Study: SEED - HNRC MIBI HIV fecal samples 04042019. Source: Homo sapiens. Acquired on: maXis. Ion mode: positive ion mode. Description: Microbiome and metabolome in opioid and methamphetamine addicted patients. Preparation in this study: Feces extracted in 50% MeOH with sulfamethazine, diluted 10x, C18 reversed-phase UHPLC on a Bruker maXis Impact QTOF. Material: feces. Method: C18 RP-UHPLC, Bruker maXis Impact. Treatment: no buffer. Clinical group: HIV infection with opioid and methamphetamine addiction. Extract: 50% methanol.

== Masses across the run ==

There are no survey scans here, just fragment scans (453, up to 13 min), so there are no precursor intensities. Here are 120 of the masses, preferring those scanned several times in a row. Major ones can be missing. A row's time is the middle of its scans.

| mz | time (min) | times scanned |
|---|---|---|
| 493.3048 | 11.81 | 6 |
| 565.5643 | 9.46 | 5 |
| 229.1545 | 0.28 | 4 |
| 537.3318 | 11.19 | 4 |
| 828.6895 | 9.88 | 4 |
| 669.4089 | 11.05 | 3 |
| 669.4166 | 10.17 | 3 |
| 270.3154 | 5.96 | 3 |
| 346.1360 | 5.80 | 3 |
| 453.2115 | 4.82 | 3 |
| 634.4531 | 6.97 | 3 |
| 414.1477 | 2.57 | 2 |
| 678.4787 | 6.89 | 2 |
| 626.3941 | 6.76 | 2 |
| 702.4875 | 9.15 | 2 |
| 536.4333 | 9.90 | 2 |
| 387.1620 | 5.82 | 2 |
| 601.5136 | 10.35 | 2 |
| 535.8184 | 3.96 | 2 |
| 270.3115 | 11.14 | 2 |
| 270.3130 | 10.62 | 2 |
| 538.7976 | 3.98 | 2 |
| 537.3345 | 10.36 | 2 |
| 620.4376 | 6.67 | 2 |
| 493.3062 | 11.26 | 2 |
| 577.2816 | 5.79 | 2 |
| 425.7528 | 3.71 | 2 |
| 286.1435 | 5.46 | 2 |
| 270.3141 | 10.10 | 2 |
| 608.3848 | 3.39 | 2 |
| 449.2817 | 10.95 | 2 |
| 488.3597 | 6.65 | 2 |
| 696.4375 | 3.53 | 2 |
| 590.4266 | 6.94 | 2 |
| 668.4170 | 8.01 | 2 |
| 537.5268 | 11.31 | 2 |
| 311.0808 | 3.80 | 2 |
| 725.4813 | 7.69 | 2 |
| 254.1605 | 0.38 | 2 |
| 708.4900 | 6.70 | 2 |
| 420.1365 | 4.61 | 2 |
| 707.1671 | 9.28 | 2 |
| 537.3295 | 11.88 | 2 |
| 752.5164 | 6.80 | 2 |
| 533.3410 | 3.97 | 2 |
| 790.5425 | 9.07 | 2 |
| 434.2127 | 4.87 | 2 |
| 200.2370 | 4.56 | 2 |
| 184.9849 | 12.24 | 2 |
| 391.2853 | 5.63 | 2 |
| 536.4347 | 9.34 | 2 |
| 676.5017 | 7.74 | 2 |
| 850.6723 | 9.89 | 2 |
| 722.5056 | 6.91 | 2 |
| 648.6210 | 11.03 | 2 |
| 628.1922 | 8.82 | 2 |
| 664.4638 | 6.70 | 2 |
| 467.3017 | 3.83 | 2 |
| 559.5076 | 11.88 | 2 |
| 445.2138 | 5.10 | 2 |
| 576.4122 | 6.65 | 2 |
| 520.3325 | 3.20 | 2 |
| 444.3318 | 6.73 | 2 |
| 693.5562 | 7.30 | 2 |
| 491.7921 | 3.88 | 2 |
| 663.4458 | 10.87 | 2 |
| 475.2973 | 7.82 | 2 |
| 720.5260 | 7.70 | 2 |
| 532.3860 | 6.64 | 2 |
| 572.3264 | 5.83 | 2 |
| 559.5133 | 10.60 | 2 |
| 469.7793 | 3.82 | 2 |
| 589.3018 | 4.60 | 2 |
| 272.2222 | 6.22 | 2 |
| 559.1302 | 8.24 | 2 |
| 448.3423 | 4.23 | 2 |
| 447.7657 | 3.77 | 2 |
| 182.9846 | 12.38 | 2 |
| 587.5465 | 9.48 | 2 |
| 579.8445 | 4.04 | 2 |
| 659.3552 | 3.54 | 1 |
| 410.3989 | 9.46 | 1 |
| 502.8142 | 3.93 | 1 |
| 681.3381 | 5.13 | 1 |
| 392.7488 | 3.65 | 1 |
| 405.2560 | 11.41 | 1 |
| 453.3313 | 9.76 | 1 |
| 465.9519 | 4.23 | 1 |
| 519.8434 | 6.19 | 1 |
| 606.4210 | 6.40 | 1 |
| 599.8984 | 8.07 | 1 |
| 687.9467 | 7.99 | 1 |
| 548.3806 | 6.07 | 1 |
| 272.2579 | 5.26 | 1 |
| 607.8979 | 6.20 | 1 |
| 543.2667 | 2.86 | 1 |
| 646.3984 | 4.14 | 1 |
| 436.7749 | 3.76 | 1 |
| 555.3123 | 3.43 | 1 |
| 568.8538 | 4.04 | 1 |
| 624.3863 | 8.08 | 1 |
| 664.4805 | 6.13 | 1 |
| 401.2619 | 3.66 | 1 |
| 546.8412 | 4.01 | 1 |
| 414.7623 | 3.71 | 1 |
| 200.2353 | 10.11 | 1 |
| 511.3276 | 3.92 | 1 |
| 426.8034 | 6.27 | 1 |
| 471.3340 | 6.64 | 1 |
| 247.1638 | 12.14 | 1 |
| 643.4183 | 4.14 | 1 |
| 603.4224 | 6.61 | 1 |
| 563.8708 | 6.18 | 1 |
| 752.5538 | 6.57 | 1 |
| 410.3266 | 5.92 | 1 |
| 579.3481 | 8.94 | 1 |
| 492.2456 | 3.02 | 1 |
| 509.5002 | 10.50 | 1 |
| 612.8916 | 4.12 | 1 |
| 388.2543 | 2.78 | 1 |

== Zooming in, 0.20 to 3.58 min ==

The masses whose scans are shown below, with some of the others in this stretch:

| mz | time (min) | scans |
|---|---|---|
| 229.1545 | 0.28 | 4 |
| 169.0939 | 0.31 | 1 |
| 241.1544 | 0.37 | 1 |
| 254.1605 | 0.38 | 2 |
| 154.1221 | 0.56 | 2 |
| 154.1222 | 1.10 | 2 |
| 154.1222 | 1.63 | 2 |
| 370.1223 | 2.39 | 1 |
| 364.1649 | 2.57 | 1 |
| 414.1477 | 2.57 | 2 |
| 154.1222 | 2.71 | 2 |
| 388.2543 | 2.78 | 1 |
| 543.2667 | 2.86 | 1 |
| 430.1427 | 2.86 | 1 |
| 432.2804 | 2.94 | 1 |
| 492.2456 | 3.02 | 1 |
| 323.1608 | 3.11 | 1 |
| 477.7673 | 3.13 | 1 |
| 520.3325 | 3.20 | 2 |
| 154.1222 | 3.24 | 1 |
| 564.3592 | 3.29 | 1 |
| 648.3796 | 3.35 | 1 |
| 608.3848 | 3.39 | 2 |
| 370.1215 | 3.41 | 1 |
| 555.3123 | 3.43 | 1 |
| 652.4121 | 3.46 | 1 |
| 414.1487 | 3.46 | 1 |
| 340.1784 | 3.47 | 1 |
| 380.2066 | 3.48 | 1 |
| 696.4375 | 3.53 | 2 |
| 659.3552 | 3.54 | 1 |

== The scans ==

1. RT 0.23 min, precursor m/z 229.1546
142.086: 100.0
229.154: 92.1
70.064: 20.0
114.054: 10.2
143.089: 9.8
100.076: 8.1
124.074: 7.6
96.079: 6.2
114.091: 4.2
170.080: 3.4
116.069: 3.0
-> [M]+ of C11H21N2O3; best candidate, uncertain: Tmap, CC(C(=O)N1CCCC1C(=O)[O-])[N+](C)(C)C. (p = 0.68).
Possible structures (probability):
Tmap, CC(C(=O)N1CCCC1C(=O)[O-])[N+](C)(C)C as [M]+, p=0.68
C[N+](C)(C)CCC(=O)N1CCCC1C(=O)O as [M]+ (in silico), p=0.03
none of these, p=0.29
Peak formulas, by exact mass:
m/z 229.154 precursor
m/z 142.086 C7H12NO2+ (C4H9NO lost)
m/z 114.091 C6H12NO+
m/z 114.054 C5H8NO2+
m/z 100.076 C5H10NO+
m/z 96.079 C6H10N+
m/z 70.064 C4H8N+

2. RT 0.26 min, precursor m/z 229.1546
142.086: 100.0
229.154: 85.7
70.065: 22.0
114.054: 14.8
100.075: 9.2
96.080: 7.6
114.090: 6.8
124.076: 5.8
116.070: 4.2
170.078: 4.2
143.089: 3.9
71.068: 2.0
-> [M]+ of C11H21N2O3; best candidate, uncertain: Tmap, CC(C(=O)N1CCCC1C(=O)[O-])[N+](C)(C)C. (p = 0.69). Class: Carboxylic acids and derivatives.
Possible structures for C11H20N2O3 [M]+ (probability):
Tmap, CC(C(=O)N1CCCC1C(=O)[O-])[N+](C)(C)C, p=0.69
none of these, p=0.31
Peak formulas, by exact mass:
m/z 229.154 precursor
m/z 142.086 C7H12NO2+ (C4H9NO lost)
m/z 124.076 C7H10NO+
m/z 116.070 C5H10NO2+
m/z 114.054 C5H8NO2+
m/z 100.075 C5H10NO+
m/z 96.080 C6H10N+
m/z 70.065 C4H8N+

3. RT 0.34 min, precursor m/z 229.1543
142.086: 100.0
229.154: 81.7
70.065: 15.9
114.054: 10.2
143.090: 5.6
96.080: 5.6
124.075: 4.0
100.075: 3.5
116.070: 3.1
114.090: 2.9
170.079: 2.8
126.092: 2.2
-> [M]+ of C11H21N2O3; best candidate, uncertain: Tmap, CC(C(=O)N1CCCC1C(=O)[O-])[N+](C)(C)C. (p = 0.68).
Possible structures (probability):
Tmap, CC(C(=O)N1CCCC1C(=O)[O-])[N+](C)(C)C as [M]+, p=0.68
C[N+](C)(C)CCC(=O)N1CCCC1C(=O)O as [M]+ (in silico), p=0.03
none of these, p=0.29
Peak formulas, by exact mass:
m/z 229.154 precursor
m/z 142.086 C7H12NO2+ (C4H9NO lost)
m/z 124.075 C7H10NO+
m/z 114.054 C5H8NO2+
m/z 96.080 C6H10N+
m/z 70.065 C4H8N+

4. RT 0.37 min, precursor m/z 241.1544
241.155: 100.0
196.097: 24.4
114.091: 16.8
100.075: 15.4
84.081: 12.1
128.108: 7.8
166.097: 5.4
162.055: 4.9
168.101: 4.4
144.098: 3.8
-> Ion formula probably C12H21N2O3+. (p = 0.72).
Possible structures (probability):
CN(C)C1(Cc2cc(C(C)(C)O)on2)COC1 as [M+H]+, p=0.16
4-(2-morpholin-4-ylethoxy)phenol, Oc1ccc(OCCN2CCOCC2)cc1 as [M+NH4]+, p=0.12
none of these, p=0.72
Peak formulas, by exact mass:
m/z 241.155 precursor
m/z 168.101 C9H14NO2+ (C3H7NO lost)
m/z 114.091 C6H12NO+
m/z 100.075 C5H10NO+
m/z 84.081 C5H10N+

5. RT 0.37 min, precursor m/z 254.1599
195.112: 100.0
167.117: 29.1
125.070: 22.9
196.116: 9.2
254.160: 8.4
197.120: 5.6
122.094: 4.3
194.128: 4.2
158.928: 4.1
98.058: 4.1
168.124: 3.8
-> Tentatively Verpacamide A, NC(N)=NCCCC1NC(=O)C2CCCN2C1=O or a related isomer (C11H19N5O2, [M+H]+). (p = 0.68). Class: Carboxylic acids and derivatives.
Peak formulas, by exact mass:
m/z 254.160 precursor
m/z 195.112 C10H15N2O2+ (CH5N3 lost)
m/z 194.128 C10H16N3O+ (CH4N2O lost)
m/z 167.117 C9H15N2O+ (C2H5N3O lost)
m/z 125.070 C6H9N2O+

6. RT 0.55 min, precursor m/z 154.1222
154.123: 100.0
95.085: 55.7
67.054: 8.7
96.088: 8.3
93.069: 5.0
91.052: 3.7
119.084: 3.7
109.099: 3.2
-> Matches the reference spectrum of Gabapentin-lactam. Formula C9H15NO, ion [M+H]+, structure O=C1CC2(CCCCC2)CN1.
Peak formulas, by exact mass:
m/z 154.123 precursor
m/z 95.085 C7H11+ (C2H5NO lost)
m/z 93.069 C7H9+ (C2H7NO lost)
m/z 67.054 C5H7+ (C4H9NO lost)

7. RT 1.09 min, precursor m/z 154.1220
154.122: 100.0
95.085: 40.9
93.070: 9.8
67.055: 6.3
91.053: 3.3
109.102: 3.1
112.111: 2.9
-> Putatively Gabapentin-lactam (C9H15NO, [M+H]+): C1CCCC2(C1)CNC(=O)C2.
Peak formulas, by exact mass:
m/z 154.122 precursor
m/z 109.102 C8H13+ (CH3NO lost)
m/z 95.085 C7H11+ (C2H5NO lost)
m/z 93.070 C7H9+ (C2H7NO lost)
m/z 91.053 C7H7+
m/z 67.055 C5H7+ (C4H9NO lost)

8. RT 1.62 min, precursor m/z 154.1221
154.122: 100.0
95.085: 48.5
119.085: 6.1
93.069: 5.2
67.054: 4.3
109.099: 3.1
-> Level 2: Gabapentin-lactam | C9H15NO | [M+H]+ | O=C1CC2(CCCCC2)CN1.
Peak formulas, by exact mass:
m/z 154.122 precursor
m/z 119.085 C9H11+ (H2O + NH3 lost)
m/z 95.085 C7H11+ (C2H5NO lost)
m/z 93.069 C7H9+ (C2H7NO lost)
m/z 67.054 C5H7+ (C4H9NO lost)

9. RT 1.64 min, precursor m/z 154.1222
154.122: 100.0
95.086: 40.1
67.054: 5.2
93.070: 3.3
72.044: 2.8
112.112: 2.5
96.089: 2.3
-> C9H15NO, seen as [M+H]+. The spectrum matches Gabapentin-lactam, O=C1CC2(CCCCC2)CN1 (MSI level 2).
Peak formulas, by exact mass:
m/z 154.122 precursor
m/z 112.112 C7H14N+ (C2H2O lost)
m/z 95.086 C7H11+ (C2H5NO lost)
m/z 93.070 C7H9+ (C2H7NO lost)
m/z 72.044 C3H6NO+ (C6H10 lost)
m/z 67.054 C5H7+ (C4H9NO lost)

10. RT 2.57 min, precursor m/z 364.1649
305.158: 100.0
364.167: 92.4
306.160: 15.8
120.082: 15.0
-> Ion formula probably C21H22N3O3+.

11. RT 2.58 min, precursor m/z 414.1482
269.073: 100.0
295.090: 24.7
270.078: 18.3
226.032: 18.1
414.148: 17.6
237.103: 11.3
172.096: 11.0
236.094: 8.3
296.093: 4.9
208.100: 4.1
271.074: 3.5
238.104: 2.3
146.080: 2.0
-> C21H24N3O4S+; most likely C21H23N3O4S as [M+H]+. No structure assigned. (p = 0.98). Class: Benzothiazepines.
Possible structures for C21H23N3O4S [M+H]+ (probability):
O=C(O)COCCN1CCN(C2=Nc3ccc(O)cc3Sc3ccccc32)CC1 (in silico), p=0.17
none of these, p=0.83
Peak formulas, by exact mass:
m/z 414.148 precursor
m/z 295.090 C17H15N2OS+
m/z 269.073 C15H13N2OS+
m/z 237.103 C15H13N2O+
m/z 236.094 C9H18NO4S+
m/z 226.032 C13H8NOS+
m/z 172.096 C8H14NO3+

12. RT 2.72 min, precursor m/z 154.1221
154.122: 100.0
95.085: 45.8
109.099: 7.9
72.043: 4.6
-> [M+H]+ of C9H15NO, probably Gabapentin-lactam, O=C1CC2(CCCCC2)CN1. (p = 0.70).
Possible structures for C9H15NO [M+H]+ (probability):
Gabapentin-lactam, O=C1CC2(CCCCC2)CN1, p=0.70
6-methyl-1,3,3a,4,5,6,7,7a-octahydroindol-2-one, CC1CCC2CC(=O)NC2C1, p=0.03
none of these, p=0.27
Peak formulas, by exact mass:
m/z 154.122 precursor
m/z 95.085 C7H11+ (C2H5NO lost)
m/z 72.043 C3H6NO+ (C6H10 lost)

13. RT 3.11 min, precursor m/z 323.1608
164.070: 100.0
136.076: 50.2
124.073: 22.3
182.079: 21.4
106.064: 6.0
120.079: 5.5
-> Ion formula probably C16H23N2O5+. (p = 0.51).
Peak formulas, by exact mass:
m/z 164.070 C9H10NO2+
m/z 136.076 C8H10NO+
m/z 120.079 C8H10N+
m/z 106.064 C7H8N+

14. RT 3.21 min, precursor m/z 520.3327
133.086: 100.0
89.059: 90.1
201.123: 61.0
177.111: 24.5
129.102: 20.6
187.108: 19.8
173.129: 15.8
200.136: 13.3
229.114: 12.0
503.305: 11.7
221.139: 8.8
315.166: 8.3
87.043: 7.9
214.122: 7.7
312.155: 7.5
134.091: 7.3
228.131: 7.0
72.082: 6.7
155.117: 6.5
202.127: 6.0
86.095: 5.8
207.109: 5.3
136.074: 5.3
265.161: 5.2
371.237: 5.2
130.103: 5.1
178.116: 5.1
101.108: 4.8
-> [M+NH4]+ of C22H46O12, probably undecaethylene glycol, OCCOCCOCCOCCOCCOCCOCCOCCOCCOCCOCCO. (p = 0.81). Class: Organooxygen compounds.
Possible structures for C22H46O12 [M+NH4]+ (probability):
undecaethylene glycol, OCCOCCOCCOCCOCCOCCOCCOCCOCCOCCOCCO, p=0.81
CCOC(O)COCCOCCOCCOCCOCCOCCOCCOCCOCCO, p=0.07
none of these, p=0.12
Peak formulas, by exact mass:
m/z 503.305 C22H47O12+ (NH3 lost)
m/z 221.139 C10H21O5+
m/z 214.122 C14H16NO+
m/z 177.111 C8H17O4+
m/z 133.086 C6H13O3+
m/z 89.059 C4H9O2+
m/z 87.043 C4H7O2+

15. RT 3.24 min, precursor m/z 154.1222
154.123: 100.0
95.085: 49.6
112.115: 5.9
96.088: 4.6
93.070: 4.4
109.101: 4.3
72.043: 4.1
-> [M+H]+, C9H15NO, O=C1CC2(CCCCC2)CN1, Gabapentin-lactam [level 2] Regioisomers cannot be ruled out by MS2.
Peak formulas, by exact mass:
m/z 154.123 precursor
m/z 109.101 C8H13+ (CH3NO lost)
m/z 95.085 C7H11+ (C2H5NO lost)
m/z 93.070 C7H9+ (C2H7NO lost)
m/z 72.043 C3H6NO+ (C6H10 lost)

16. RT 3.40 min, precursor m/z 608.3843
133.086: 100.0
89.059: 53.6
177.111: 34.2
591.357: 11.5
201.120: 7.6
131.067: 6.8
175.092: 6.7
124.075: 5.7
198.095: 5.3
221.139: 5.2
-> [M+NH4]+ of C26H54O14: HO-PEG13-OH, OCCOCCOCCOCCOCCOCCOCCOCCOCCOCCOCCOCCOCCO. (p = 0.94). Class: Organooxygen compounds.
Possible structures for C26H54O14 [M+NH4]+ (probability):
HO-PEG13-OH, OCCOCCOCCOCCOCCOCCOCCOCCOCCOCCOCCOCCOCCO, p=0.94
none of these, p=0.06
Peak formulas, by exact mass:
m/z 591.357 C26H55O14+ (NH3 lost)
m/z 177.111 C8H17O4+
m/z 133.086 C6H13O3+
m/z 89.059 C4H9O2+

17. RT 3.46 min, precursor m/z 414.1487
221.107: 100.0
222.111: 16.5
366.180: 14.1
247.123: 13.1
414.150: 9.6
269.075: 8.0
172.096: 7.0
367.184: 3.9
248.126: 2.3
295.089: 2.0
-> C21H24N3O4S+; most likely C21H23N3O4S as [M+H]+. No structure assigned.

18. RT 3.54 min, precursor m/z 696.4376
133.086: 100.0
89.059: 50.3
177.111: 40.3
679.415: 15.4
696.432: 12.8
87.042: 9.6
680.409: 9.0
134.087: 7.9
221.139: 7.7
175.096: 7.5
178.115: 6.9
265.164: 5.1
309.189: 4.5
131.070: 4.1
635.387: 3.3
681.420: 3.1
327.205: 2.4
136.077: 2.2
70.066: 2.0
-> [M+NH4]+ of C30H62O16, probably HO-PEG15-OH, OCCOCCOCCOCCOCCOCCOCCOCCOCCOCCOCCOCCOCCOCCOCCO. (p = 0.76). Class: Organooxygen compounds.
Possible structures for C30H62O16 [M+NH4]+ (probability):
HO-PEG15-OH, OCCOCCOCCOCCOCCOCCOCCOCCOCCOCCOCCOCCOCCOCCOCCO, p=0.76
none of these, p=0.24
Peak formulas, by exact mass:
m/z 696.432 precursor
m/z 309.189 C14H29O7+
m/z 265.164 C12H25O6+
m/z 177.111 C8H17O4+
m/z 175.096 C8H15O4+
m/z 133.086 C6H13O3+
m/z 131.070 C6H11O3+
m/z 89.059 C4H9O2+

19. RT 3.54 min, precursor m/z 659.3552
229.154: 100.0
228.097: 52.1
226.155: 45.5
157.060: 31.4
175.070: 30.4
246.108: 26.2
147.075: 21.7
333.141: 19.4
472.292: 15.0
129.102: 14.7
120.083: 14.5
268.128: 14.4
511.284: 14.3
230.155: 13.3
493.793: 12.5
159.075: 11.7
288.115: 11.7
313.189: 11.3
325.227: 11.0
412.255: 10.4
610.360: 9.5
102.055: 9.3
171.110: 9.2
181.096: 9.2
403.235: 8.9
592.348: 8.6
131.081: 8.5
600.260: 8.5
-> By mass alone: 159.075 C6H11N2O3+, 147.075 C5H11N2O3+, 131.081 C5H11N2O2+, 102.055 C4H8NO2+.

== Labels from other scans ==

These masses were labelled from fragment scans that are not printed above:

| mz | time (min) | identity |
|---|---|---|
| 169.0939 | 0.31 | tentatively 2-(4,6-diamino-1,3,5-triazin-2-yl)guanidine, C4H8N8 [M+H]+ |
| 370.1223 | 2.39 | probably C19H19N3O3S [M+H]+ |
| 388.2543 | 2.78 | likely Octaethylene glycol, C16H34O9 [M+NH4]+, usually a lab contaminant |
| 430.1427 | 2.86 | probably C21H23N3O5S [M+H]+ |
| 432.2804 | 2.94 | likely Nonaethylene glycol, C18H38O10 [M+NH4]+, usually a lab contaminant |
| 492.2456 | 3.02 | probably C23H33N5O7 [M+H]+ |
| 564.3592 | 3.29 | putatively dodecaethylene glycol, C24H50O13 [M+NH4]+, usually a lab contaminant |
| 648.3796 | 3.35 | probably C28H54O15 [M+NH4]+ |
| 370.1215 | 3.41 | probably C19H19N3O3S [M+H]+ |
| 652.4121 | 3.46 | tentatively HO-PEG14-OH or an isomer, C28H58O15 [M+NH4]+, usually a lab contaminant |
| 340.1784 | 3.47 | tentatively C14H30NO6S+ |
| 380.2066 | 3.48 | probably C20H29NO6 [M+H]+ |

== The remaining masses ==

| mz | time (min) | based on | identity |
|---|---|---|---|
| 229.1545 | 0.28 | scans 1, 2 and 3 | tentatively Tmap, C11H21N2O3 [M]+ |
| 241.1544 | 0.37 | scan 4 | tentatively C12H21N2O3+ |
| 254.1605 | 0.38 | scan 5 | tentatively Verpacamide A or an isomer, C11H19N5O2 [M+H]+ |
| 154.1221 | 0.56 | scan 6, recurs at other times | putatively Gabapentin-lactam, C9H15NO [M+H]+ (perhaps background, or a peak's tail) |
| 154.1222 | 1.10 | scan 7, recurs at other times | putatively Gabapentin-lactam, C9H15NO [M+H]+ (perhaps background, or a peak's tail) |
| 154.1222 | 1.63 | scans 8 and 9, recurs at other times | putatively Gabapentin-lactam, C9H15NO [M+H]+ (perhaps background, or a peak's tail) |
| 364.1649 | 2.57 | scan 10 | tentatively C21H22N3O3+ |
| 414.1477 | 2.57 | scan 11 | probably C21H23N3O4S [M+H]+ |
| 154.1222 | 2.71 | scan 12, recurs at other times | likely Gabapentin-lactam, C9H15NO [M+H]+ (perhaps background, or a peak's tail) |
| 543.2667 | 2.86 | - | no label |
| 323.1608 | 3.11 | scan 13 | tentatively C16H23N2O5+ |
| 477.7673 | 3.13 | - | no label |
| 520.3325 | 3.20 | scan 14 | likely undecaethylene glycol, C22H46O12 [M+NH4]+, usually a lab contaminant |
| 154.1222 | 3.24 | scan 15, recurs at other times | putatively Gabapentin-lactam, C9H15NO [M+H]+ (perhaps background, or a peak's tail) |
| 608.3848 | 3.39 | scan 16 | HO-PEG13-OH, C26H54O14 [M+NH4]+, usually a lab contaminant |
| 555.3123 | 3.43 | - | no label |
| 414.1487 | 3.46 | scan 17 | probably C21H23N3O4S [M+H]+ |
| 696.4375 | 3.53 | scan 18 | likely HO-PEG15-OH, C30H62O16 [M+NH4]+, usually a lab contaminant |
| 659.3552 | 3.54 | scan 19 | no label |